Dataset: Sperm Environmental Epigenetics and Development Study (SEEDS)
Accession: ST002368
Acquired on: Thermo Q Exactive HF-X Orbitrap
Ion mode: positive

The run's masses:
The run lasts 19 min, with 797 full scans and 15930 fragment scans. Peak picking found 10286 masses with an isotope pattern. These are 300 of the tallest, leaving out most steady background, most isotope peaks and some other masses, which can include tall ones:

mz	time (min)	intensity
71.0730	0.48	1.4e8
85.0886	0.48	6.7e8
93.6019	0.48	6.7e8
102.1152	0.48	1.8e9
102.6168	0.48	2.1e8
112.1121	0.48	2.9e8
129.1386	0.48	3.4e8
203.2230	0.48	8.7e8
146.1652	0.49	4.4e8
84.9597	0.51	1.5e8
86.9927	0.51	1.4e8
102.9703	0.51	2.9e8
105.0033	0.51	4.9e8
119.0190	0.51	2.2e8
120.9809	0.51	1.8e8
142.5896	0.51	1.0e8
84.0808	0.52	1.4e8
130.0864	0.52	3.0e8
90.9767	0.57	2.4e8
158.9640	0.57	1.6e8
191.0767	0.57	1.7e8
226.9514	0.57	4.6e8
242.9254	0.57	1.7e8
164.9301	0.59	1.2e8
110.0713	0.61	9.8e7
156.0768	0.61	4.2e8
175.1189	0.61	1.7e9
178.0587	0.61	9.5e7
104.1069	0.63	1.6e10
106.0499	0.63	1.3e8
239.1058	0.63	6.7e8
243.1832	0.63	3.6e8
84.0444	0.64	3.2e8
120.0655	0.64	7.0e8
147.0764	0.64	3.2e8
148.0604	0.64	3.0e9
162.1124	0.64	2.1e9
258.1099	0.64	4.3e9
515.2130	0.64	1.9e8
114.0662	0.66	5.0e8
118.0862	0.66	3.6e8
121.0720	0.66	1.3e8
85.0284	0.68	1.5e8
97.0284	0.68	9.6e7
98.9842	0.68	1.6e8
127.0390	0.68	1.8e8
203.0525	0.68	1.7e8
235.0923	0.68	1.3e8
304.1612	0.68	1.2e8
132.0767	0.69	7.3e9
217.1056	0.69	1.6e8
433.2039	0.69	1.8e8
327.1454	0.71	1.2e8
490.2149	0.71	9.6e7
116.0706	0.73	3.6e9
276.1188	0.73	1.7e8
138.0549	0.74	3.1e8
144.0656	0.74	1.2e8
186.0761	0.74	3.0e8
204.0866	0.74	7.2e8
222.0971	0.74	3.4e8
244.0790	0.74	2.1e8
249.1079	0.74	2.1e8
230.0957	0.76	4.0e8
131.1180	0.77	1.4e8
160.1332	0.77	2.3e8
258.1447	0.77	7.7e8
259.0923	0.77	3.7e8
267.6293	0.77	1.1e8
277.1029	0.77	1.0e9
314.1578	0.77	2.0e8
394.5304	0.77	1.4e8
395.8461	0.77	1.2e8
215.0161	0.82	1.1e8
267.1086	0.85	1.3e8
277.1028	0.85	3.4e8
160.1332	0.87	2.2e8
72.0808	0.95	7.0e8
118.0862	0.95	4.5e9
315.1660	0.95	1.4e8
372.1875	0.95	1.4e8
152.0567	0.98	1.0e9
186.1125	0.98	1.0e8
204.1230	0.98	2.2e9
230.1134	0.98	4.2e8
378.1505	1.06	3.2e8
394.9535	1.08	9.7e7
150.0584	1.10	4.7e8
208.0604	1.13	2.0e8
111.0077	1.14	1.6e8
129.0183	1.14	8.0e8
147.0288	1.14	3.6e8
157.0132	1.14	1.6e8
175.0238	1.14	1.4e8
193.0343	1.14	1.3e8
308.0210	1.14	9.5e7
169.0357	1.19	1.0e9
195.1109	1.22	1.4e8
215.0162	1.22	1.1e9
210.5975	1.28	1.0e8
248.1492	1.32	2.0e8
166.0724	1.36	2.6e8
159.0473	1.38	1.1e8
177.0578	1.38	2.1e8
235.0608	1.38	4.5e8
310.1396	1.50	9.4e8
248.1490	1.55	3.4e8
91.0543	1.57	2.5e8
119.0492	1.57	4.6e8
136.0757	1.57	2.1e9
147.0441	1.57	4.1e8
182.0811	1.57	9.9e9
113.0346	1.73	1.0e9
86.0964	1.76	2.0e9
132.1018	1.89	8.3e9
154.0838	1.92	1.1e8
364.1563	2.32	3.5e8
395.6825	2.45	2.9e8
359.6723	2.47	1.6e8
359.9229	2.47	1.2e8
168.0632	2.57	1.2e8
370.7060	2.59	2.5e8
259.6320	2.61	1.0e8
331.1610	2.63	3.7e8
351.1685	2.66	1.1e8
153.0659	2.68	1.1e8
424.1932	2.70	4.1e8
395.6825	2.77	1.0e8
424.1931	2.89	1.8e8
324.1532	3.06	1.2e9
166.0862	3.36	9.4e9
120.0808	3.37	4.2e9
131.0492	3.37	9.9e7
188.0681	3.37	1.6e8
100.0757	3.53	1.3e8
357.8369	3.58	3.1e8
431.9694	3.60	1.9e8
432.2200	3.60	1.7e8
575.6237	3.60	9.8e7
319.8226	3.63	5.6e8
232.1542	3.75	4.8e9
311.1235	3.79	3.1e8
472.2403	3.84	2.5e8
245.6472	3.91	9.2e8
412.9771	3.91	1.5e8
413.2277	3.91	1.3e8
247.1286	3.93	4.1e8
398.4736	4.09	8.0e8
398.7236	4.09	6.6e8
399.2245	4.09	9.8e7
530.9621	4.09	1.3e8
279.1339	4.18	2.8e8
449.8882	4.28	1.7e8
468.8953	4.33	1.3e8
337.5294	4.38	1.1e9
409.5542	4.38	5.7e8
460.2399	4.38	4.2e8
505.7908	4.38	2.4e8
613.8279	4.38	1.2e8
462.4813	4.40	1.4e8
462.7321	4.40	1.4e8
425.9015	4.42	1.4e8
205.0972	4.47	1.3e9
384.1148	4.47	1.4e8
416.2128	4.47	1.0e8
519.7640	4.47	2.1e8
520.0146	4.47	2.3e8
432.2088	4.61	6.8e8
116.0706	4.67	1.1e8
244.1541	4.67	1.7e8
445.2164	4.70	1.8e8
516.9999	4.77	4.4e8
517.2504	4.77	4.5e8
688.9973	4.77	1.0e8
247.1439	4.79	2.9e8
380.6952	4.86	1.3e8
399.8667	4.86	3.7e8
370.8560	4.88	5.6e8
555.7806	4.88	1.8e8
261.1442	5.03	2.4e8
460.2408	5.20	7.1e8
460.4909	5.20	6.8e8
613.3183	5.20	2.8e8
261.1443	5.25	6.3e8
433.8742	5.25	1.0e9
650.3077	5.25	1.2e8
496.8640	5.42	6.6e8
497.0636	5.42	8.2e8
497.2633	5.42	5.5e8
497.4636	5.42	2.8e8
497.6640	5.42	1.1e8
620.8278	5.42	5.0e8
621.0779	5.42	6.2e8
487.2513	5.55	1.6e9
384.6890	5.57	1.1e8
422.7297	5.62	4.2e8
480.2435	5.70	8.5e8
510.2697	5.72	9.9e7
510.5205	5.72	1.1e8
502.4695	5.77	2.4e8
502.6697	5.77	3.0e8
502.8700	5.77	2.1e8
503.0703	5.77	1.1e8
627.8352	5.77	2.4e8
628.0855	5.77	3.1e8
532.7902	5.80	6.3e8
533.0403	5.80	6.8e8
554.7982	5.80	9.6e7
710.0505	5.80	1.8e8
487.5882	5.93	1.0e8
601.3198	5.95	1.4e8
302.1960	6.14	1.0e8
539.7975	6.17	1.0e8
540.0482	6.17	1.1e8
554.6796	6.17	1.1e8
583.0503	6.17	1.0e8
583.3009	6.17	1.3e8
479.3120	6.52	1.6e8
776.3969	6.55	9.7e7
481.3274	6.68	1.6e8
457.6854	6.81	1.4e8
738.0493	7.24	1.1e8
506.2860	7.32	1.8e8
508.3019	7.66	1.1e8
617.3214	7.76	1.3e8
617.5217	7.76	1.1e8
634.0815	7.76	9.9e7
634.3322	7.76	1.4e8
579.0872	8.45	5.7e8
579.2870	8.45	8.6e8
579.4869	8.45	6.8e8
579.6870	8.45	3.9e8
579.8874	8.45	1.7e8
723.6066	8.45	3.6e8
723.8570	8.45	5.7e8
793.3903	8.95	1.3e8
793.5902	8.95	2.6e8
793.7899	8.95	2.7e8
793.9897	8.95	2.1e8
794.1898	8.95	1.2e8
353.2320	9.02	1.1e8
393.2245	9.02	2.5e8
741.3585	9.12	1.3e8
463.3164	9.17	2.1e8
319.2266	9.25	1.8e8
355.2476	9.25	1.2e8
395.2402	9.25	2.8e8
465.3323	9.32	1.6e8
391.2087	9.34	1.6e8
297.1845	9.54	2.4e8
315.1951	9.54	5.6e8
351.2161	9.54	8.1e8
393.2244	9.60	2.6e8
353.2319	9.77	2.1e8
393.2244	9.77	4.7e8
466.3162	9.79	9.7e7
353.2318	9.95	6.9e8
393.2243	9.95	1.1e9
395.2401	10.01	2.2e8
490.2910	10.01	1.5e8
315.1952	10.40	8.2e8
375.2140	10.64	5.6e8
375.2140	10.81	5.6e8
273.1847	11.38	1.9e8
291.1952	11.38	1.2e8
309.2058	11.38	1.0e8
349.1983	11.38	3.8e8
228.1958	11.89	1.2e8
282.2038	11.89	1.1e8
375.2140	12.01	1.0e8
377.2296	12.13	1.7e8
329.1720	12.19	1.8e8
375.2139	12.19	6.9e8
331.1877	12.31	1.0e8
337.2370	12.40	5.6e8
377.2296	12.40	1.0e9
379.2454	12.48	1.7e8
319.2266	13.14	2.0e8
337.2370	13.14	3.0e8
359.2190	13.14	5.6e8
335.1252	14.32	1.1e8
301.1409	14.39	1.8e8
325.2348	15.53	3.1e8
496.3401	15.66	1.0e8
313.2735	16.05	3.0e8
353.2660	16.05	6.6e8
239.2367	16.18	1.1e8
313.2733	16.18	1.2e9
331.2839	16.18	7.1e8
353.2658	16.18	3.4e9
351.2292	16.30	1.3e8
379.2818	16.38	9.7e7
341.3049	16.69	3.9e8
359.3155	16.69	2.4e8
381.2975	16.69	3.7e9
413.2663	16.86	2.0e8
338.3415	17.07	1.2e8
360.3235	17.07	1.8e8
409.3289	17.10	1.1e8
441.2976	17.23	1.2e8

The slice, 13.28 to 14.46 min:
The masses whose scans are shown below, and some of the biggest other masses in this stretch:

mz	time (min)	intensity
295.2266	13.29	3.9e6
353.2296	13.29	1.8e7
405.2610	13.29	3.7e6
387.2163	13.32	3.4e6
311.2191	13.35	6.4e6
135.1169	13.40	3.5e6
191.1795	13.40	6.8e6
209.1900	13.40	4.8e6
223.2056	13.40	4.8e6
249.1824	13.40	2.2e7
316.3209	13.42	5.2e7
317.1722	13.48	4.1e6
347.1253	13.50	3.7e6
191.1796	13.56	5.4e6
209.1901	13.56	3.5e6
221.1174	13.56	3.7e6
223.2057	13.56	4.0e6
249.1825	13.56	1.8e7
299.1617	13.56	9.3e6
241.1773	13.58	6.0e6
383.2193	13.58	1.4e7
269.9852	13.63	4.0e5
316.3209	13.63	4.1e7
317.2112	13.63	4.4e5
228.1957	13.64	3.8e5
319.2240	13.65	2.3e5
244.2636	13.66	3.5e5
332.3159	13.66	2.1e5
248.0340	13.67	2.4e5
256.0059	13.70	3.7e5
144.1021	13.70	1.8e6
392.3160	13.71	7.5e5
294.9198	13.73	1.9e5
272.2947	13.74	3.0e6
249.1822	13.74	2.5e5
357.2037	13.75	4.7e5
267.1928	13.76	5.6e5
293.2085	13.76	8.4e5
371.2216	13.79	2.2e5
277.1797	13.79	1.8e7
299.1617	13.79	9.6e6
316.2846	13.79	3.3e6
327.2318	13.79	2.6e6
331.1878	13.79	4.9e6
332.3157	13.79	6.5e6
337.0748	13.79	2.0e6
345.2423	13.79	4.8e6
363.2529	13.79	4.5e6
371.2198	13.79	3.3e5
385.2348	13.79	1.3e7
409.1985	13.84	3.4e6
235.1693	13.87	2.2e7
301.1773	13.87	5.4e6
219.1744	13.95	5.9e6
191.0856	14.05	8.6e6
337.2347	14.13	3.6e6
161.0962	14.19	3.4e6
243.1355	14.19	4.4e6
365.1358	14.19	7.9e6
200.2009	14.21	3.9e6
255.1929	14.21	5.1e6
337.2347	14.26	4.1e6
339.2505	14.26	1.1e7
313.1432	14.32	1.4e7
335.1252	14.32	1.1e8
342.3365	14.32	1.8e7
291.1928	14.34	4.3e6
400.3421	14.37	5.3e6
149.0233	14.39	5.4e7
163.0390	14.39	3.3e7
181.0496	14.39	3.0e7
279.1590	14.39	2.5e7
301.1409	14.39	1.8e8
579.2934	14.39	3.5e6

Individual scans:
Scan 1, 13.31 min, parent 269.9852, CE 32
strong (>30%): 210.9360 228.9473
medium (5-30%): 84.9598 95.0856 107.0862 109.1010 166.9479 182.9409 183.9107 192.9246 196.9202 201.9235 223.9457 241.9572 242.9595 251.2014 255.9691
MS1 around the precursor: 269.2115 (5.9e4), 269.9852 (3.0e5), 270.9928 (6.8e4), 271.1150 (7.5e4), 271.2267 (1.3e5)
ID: Likely inorganic or metal-containing ion. (p = 0.80)

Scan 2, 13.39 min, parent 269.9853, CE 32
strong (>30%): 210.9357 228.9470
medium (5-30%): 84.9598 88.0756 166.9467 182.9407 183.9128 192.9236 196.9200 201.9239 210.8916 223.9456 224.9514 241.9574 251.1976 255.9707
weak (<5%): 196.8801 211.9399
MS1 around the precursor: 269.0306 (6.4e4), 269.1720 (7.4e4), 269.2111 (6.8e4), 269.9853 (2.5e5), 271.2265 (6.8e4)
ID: Likely inorganic or metal-containing ion. (p = 0.80)

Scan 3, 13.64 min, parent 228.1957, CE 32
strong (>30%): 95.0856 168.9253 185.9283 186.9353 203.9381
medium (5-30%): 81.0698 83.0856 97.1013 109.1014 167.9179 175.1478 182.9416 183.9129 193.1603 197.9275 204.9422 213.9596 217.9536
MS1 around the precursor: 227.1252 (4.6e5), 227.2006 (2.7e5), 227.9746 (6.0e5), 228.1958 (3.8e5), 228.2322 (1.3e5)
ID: Ion formula probably C13H26NO2+. This spectrum alone may not be enough to confirm it. Much of the strong signal is not assigned to this ion. The spectrum may be mixed.

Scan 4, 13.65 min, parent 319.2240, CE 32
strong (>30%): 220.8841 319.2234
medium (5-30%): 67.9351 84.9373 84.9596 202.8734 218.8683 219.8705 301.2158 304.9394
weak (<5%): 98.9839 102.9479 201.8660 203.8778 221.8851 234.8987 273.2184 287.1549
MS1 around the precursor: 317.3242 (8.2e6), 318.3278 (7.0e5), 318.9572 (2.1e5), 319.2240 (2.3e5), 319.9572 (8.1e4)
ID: No confident formula. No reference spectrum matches. The spectrum may be mixed.

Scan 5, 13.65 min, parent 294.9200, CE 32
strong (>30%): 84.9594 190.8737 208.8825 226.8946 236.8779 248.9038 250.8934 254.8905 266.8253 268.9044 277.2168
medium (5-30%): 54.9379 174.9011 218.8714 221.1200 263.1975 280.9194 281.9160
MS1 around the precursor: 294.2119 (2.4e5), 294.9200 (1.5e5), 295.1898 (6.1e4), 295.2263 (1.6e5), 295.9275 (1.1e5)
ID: Likely inorganic or metal-containing ion. (p = 0.80) The spectrum may be mixed.

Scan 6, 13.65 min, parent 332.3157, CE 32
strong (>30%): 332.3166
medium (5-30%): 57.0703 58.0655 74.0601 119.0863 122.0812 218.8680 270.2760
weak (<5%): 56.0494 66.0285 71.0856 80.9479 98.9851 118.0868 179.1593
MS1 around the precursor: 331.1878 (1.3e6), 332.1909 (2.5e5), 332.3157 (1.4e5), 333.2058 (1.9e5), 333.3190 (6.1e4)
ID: Ion formula C19H42NO3+; adduct and structure open. (p = 0.94) Class: Organonitrogen compounds. A better scan would help confirm this. The spectrum may be mixed.
Candidates for C19H42NO3 [M]+, with the chance of each:
- CCCCCCCCCCCCCCC[N+](O)(CCO)CCO (in silico) (0.11)
- other (0.89)

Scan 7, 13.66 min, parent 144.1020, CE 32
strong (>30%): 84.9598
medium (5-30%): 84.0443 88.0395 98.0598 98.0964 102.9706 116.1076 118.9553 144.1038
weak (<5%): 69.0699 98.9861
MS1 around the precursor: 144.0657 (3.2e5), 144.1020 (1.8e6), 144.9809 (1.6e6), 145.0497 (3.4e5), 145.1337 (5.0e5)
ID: Neutral losses: CH2O2 to 98.0964, C2H6O to 98.0598. Ion formula C7H14NO2+; adduct and structure open. Much of the strong signal is not assigned to this ion.

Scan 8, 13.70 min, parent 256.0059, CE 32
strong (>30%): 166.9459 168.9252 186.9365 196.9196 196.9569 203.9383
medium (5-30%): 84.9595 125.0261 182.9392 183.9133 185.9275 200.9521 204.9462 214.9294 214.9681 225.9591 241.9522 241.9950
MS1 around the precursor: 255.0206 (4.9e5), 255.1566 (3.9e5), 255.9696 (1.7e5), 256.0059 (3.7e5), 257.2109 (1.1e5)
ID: Likely inorganic or metal-containing ion. (p = 0.80)

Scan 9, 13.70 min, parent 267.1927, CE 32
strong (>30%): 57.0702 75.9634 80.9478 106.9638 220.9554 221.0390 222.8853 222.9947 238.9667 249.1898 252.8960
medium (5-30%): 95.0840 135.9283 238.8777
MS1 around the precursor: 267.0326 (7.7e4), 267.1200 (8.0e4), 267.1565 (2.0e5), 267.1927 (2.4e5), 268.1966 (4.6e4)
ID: Likely inorganic or metal-containing ion. A better scan would help confirm this. (p = 0.78) The spectrum may be mixed.

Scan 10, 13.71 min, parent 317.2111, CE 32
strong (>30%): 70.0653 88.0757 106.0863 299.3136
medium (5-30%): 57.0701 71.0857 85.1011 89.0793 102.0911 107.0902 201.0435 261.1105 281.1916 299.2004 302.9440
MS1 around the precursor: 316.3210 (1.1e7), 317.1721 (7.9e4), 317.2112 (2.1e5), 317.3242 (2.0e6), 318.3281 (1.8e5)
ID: Low-mass fragments fit 106.0863 C4H12NO2+, 88.0757 C4H10NO+, 71.0857 C5H11+, 70.0653 C4H8N+, 57.0701 C4H9+. No confident formula. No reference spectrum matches. The spectrum may be mixed.

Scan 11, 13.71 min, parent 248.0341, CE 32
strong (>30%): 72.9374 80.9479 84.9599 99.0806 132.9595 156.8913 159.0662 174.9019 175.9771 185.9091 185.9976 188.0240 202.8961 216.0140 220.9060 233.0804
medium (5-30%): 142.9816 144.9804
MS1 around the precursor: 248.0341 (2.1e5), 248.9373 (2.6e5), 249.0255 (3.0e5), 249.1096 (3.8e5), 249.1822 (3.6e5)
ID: Likely inorganic or metal-containing ion. (p = 0.80)

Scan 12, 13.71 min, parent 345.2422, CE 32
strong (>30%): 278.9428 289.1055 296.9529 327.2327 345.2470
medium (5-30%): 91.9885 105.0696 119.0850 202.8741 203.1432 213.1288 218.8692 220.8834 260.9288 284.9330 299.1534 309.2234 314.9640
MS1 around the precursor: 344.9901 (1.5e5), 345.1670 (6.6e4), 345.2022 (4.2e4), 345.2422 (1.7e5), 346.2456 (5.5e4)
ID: Neutral losses: H2O to 327.2327. Low-mass fragments fit 119.0850 C9H11+, 105.0696 C8H9+. No confident formula. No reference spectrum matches. The spectrum may be mixed.

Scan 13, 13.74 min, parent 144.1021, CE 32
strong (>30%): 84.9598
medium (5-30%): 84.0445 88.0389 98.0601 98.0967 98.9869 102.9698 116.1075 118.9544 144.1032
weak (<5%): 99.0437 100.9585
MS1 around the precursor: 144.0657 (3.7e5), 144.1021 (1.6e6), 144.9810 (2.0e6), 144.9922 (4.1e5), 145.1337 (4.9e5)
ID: Neutral losses: CO to 116.1075, CH2O2 to 98.0967, C2H6O to 98.0601. Ion formula C7H14NO2+; adduct and structure open.

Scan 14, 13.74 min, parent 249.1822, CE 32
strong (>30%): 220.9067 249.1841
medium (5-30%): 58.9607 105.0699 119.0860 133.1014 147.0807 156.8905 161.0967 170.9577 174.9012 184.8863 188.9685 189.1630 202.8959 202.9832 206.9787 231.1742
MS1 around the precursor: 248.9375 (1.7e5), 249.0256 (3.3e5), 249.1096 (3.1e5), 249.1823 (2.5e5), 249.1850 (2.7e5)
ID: Likely inorganic or metal-containing ion. (p = 0.80) The spectrum may be mixed.

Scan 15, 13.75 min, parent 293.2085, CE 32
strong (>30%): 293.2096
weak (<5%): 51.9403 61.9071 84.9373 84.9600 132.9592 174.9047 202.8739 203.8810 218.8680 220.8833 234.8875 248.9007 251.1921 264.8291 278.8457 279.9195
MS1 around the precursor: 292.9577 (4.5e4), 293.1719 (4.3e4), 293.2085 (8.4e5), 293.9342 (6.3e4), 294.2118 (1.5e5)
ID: Likely inorganic or metal-containing ion. A better scan would help confirm this. (p = 0.78)

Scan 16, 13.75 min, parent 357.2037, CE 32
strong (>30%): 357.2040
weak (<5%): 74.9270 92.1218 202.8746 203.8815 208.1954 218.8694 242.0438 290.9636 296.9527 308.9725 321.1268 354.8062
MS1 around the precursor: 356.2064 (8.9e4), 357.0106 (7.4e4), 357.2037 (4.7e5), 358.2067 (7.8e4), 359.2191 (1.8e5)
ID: Ion formula probably C20H30NaO4+. A better scan would help confirm this.

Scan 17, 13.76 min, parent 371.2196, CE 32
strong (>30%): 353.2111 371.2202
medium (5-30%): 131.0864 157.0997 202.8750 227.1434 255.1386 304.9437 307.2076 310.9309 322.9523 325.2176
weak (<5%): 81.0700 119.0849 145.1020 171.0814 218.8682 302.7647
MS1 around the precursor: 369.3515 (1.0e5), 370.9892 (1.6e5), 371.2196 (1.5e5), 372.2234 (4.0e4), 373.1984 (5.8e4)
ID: Ion formula probably C21H32NaO4+. Another ion of the same compound would help confirm this. The spectrum may be mixed.

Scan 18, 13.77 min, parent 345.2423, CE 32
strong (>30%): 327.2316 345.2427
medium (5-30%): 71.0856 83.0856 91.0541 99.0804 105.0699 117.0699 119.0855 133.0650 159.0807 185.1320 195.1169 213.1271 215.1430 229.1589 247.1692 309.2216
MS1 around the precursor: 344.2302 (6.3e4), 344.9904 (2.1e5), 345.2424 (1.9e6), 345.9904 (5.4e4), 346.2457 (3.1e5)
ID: Assigned product ions: 327.2316 C22H31O2+, 309.2216 C22H29O+, 215.1430 C15H19O+. Ion formula C22H33O3+; adduct and structure open. (p = 1.00)

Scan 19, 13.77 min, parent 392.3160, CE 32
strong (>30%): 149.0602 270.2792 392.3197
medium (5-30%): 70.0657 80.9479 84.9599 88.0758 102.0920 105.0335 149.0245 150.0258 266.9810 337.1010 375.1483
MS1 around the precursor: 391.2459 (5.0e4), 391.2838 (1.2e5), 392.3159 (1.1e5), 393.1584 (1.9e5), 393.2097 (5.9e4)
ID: Low-mass fragments fit 102.0920 C5H12NO+, 88.0758 C4H10NO+, 70.0657 C4H8N+. No confident formula. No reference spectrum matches.

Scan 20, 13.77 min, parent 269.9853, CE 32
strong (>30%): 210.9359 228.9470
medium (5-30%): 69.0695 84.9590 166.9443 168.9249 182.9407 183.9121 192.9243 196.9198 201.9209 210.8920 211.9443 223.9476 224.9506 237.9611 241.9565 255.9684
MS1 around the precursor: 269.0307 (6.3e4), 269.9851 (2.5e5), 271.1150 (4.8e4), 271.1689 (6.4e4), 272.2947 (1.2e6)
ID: Likely inorganic or metal-containing ion. (p = 0.80)

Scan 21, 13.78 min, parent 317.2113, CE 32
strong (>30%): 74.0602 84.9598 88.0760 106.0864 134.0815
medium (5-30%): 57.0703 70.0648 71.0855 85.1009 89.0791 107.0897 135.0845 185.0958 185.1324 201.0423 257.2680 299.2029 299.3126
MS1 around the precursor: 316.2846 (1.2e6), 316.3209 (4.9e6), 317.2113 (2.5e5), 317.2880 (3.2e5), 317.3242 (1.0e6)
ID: Low-mass fragments fit 106.0864 C4H12NO2+, 88.0760 C4H10NO+, 74.0602 C3H8NO+, 71.0855 C5H11+, 57.0703 C4H9+. No confident formula. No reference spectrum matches. The spectrum may be mixed.

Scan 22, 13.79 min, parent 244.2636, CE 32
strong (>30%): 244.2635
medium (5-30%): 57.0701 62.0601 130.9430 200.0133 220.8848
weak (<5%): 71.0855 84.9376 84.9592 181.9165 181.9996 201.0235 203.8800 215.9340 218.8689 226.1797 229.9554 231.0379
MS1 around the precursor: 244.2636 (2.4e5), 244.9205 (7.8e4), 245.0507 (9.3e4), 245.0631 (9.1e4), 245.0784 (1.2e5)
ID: C15H34NO+; most likely C15H33NO as [M+H]+. No structure assigned.

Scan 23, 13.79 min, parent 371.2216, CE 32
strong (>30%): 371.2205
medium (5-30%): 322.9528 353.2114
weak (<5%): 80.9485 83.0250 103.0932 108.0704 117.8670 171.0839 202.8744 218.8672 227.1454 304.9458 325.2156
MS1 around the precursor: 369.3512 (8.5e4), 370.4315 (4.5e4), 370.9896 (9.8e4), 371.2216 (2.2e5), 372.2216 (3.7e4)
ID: Neutral losses: H2O to 353.2114, CH2O2 to 325.2156. Fragment formulas: 353.2114 C23H29O3+, 325.2156 C22H29O2+. Ion formula probably C23H31O4+.

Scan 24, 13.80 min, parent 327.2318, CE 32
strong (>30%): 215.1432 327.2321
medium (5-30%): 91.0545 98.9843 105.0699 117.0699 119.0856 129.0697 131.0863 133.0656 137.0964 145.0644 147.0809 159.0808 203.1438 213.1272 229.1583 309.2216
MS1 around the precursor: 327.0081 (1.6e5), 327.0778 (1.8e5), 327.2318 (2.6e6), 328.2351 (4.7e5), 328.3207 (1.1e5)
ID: Appears at about the same time as scan 18, which has this ion among its fragments, so it may be a piece formed before the scan. Without that clue: Fragment formulas: 309.2216 C22H29O+, 215.1432 C15H19O+, 159.0808 C11H11O+. Ion formula C22H31O2+; adduct and structure open. (p = 1.00)

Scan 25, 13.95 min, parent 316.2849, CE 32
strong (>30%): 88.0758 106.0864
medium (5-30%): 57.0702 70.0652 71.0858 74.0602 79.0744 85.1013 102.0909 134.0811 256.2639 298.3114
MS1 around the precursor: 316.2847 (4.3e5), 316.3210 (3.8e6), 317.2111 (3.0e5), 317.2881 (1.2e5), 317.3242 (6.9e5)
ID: Assigned ions: 106.0864 C4H12NO2+, 88.0758 C4H10NO+, 70.0652 C4H8N+, 57.0702 C4H9+. C18H38NO3+; most likely C18H37NO3 as [M+H]+. No structure assigned. (p = 0.70) The spectrum may be mixed.
Candidates for C18H37NO3 [M+H]+, with the chance of each:
- N,N-bis(2-hydroxyethyl)tetradecanamide, CCCCCCCCCCCCCC(=O)N(CCO)CCO (0.25)
- other (0.75)

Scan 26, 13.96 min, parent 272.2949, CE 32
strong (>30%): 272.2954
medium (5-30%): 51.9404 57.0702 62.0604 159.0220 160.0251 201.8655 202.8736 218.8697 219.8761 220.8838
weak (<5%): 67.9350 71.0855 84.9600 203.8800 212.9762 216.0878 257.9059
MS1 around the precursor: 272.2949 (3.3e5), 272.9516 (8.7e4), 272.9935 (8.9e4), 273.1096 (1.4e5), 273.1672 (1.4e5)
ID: Ion formula probably C17H38NO+. This spectrum alone may not be enough to confirm it.

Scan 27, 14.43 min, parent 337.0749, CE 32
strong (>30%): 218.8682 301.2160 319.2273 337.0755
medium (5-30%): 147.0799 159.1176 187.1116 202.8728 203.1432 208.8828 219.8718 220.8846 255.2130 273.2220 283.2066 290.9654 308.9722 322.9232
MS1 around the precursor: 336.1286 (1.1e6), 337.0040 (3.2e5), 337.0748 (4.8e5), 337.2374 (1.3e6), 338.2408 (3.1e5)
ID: No confident formula. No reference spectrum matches. The spectrum may be mixed.

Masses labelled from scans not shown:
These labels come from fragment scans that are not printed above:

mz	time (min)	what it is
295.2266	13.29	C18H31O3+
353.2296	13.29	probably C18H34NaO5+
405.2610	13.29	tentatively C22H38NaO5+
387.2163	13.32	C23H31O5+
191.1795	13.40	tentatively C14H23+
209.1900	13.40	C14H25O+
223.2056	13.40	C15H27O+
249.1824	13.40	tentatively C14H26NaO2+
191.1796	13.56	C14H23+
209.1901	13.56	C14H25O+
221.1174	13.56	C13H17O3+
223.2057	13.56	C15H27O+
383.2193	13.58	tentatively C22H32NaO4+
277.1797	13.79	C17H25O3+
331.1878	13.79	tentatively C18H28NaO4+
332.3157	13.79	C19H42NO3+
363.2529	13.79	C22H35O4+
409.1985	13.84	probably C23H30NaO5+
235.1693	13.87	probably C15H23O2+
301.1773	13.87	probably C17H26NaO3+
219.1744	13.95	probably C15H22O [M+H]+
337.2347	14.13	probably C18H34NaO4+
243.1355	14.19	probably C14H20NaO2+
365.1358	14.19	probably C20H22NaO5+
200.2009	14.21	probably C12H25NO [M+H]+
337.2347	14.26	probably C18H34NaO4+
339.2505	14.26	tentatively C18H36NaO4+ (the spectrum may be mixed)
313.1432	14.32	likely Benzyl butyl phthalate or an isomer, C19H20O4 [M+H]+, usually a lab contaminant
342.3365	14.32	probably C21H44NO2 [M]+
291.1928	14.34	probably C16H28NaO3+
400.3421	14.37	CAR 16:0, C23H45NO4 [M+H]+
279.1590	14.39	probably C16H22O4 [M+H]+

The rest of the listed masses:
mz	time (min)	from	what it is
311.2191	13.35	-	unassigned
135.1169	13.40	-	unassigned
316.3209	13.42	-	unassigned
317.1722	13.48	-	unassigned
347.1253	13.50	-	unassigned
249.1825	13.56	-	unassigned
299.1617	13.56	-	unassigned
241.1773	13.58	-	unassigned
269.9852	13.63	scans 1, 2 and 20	probably an inorganic or metal-containing ion
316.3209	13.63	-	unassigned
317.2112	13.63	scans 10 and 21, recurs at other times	unassigned (perhaps background, or a peak's tail)
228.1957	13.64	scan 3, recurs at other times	tentatively C13H26NO2+ (the spectrum may be mixed) (perhaps background, or a peak's tail)
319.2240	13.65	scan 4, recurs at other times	unassigned (perhaps background, or a peak's tail)
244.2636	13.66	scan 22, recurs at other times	probably C15H33NO [M+H]+ (perhaps background, or a peak's tail)
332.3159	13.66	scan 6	probably C19H42NO3+ (the spectrum may be mixed)
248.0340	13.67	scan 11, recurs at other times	probably an inorganic or metal-containing ion (perhaps background, or a peak's tail)
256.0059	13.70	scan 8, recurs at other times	probably an inorganic or metal-containing ion (perhaps background, or a peak's tail)
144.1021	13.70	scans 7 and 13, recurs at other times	probably C7H14NO2+ (the spectrum may be mixed) (perhaps background, or a peak's tail)
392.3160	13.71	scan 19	unassigned
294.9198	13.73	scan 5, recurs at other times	probably an inorganic or metal-containing ion (perhaps background, or a peak's tail)
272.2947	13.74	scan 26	tentatively C17H38NO+
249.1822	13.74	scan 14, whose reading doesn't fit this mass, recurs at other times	unassigned (perhaps background, or a peak's tail)
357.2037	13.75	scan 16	tentatively C20H30NaO4+
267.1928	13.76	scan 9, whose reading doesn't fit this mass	unassigned
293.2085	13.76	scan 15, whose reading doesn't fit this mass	unassigned
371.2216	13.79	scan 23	tentatively C23H31O4+
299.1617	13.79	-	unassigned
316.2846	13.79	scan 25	probably C18H37NO3 [M+H]+ (the spectrum may be mixed)
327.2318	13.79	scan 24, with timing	probably [M+H-2H2O]+ of the molecule that gives 363.2529 (C22H34O4)
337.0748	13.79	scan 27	unassigned
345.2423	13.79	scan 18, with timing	probably [M+H-H2O]+ of the molecule that gives 363.2529 (C22H34O4)
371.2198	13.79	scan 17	tentatively C21H32NaO4+ (the spectrum may be mixed)
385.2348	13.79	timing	probably [M+Na]+ of the molecule that gives 363.2529 (C22H34O4)
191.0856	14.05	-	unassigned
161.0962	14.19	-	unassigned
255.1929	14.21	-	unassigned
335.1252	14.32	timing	probably [M+Na]+ of the molecule that gives 313.1432 (likely Benzyl butyl phthalate or an isomer), usually a lab contaminant
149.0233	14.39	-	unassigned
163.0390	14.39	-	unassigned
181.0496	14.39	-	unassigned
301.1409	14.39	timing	probably [M+Na]+ of the molecule that gives 279.1590 (C16H22O4)
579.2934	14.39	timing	probably [2M+Na]+ of the molecule that gives 279.1590 (C16H22O4)

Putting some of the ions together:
- At 13.79 min, 4 masses probably come from one molecule, C22H34O4: 363.2529 [M+H]+, 385.2348 [M+Na]+, 345.2423 [M+H-H2O]+ and 327.2318 [M+H-2H2O]+.
- At 14.32 min, 2 masses probably come from one molecule, likely Benzyl butyl phthalate or an isomer (C19H20O4), usually a lab contaminant: 313.1432 [M+H]+ and 335.1252 [M+Na]+.
- At 14.39 min, 3 masses probably come from one molecule, C16H22O4: 279.1590 [M+H]+, 301.1409 [M+Na]+ and 579.2934 [2M+Na]+.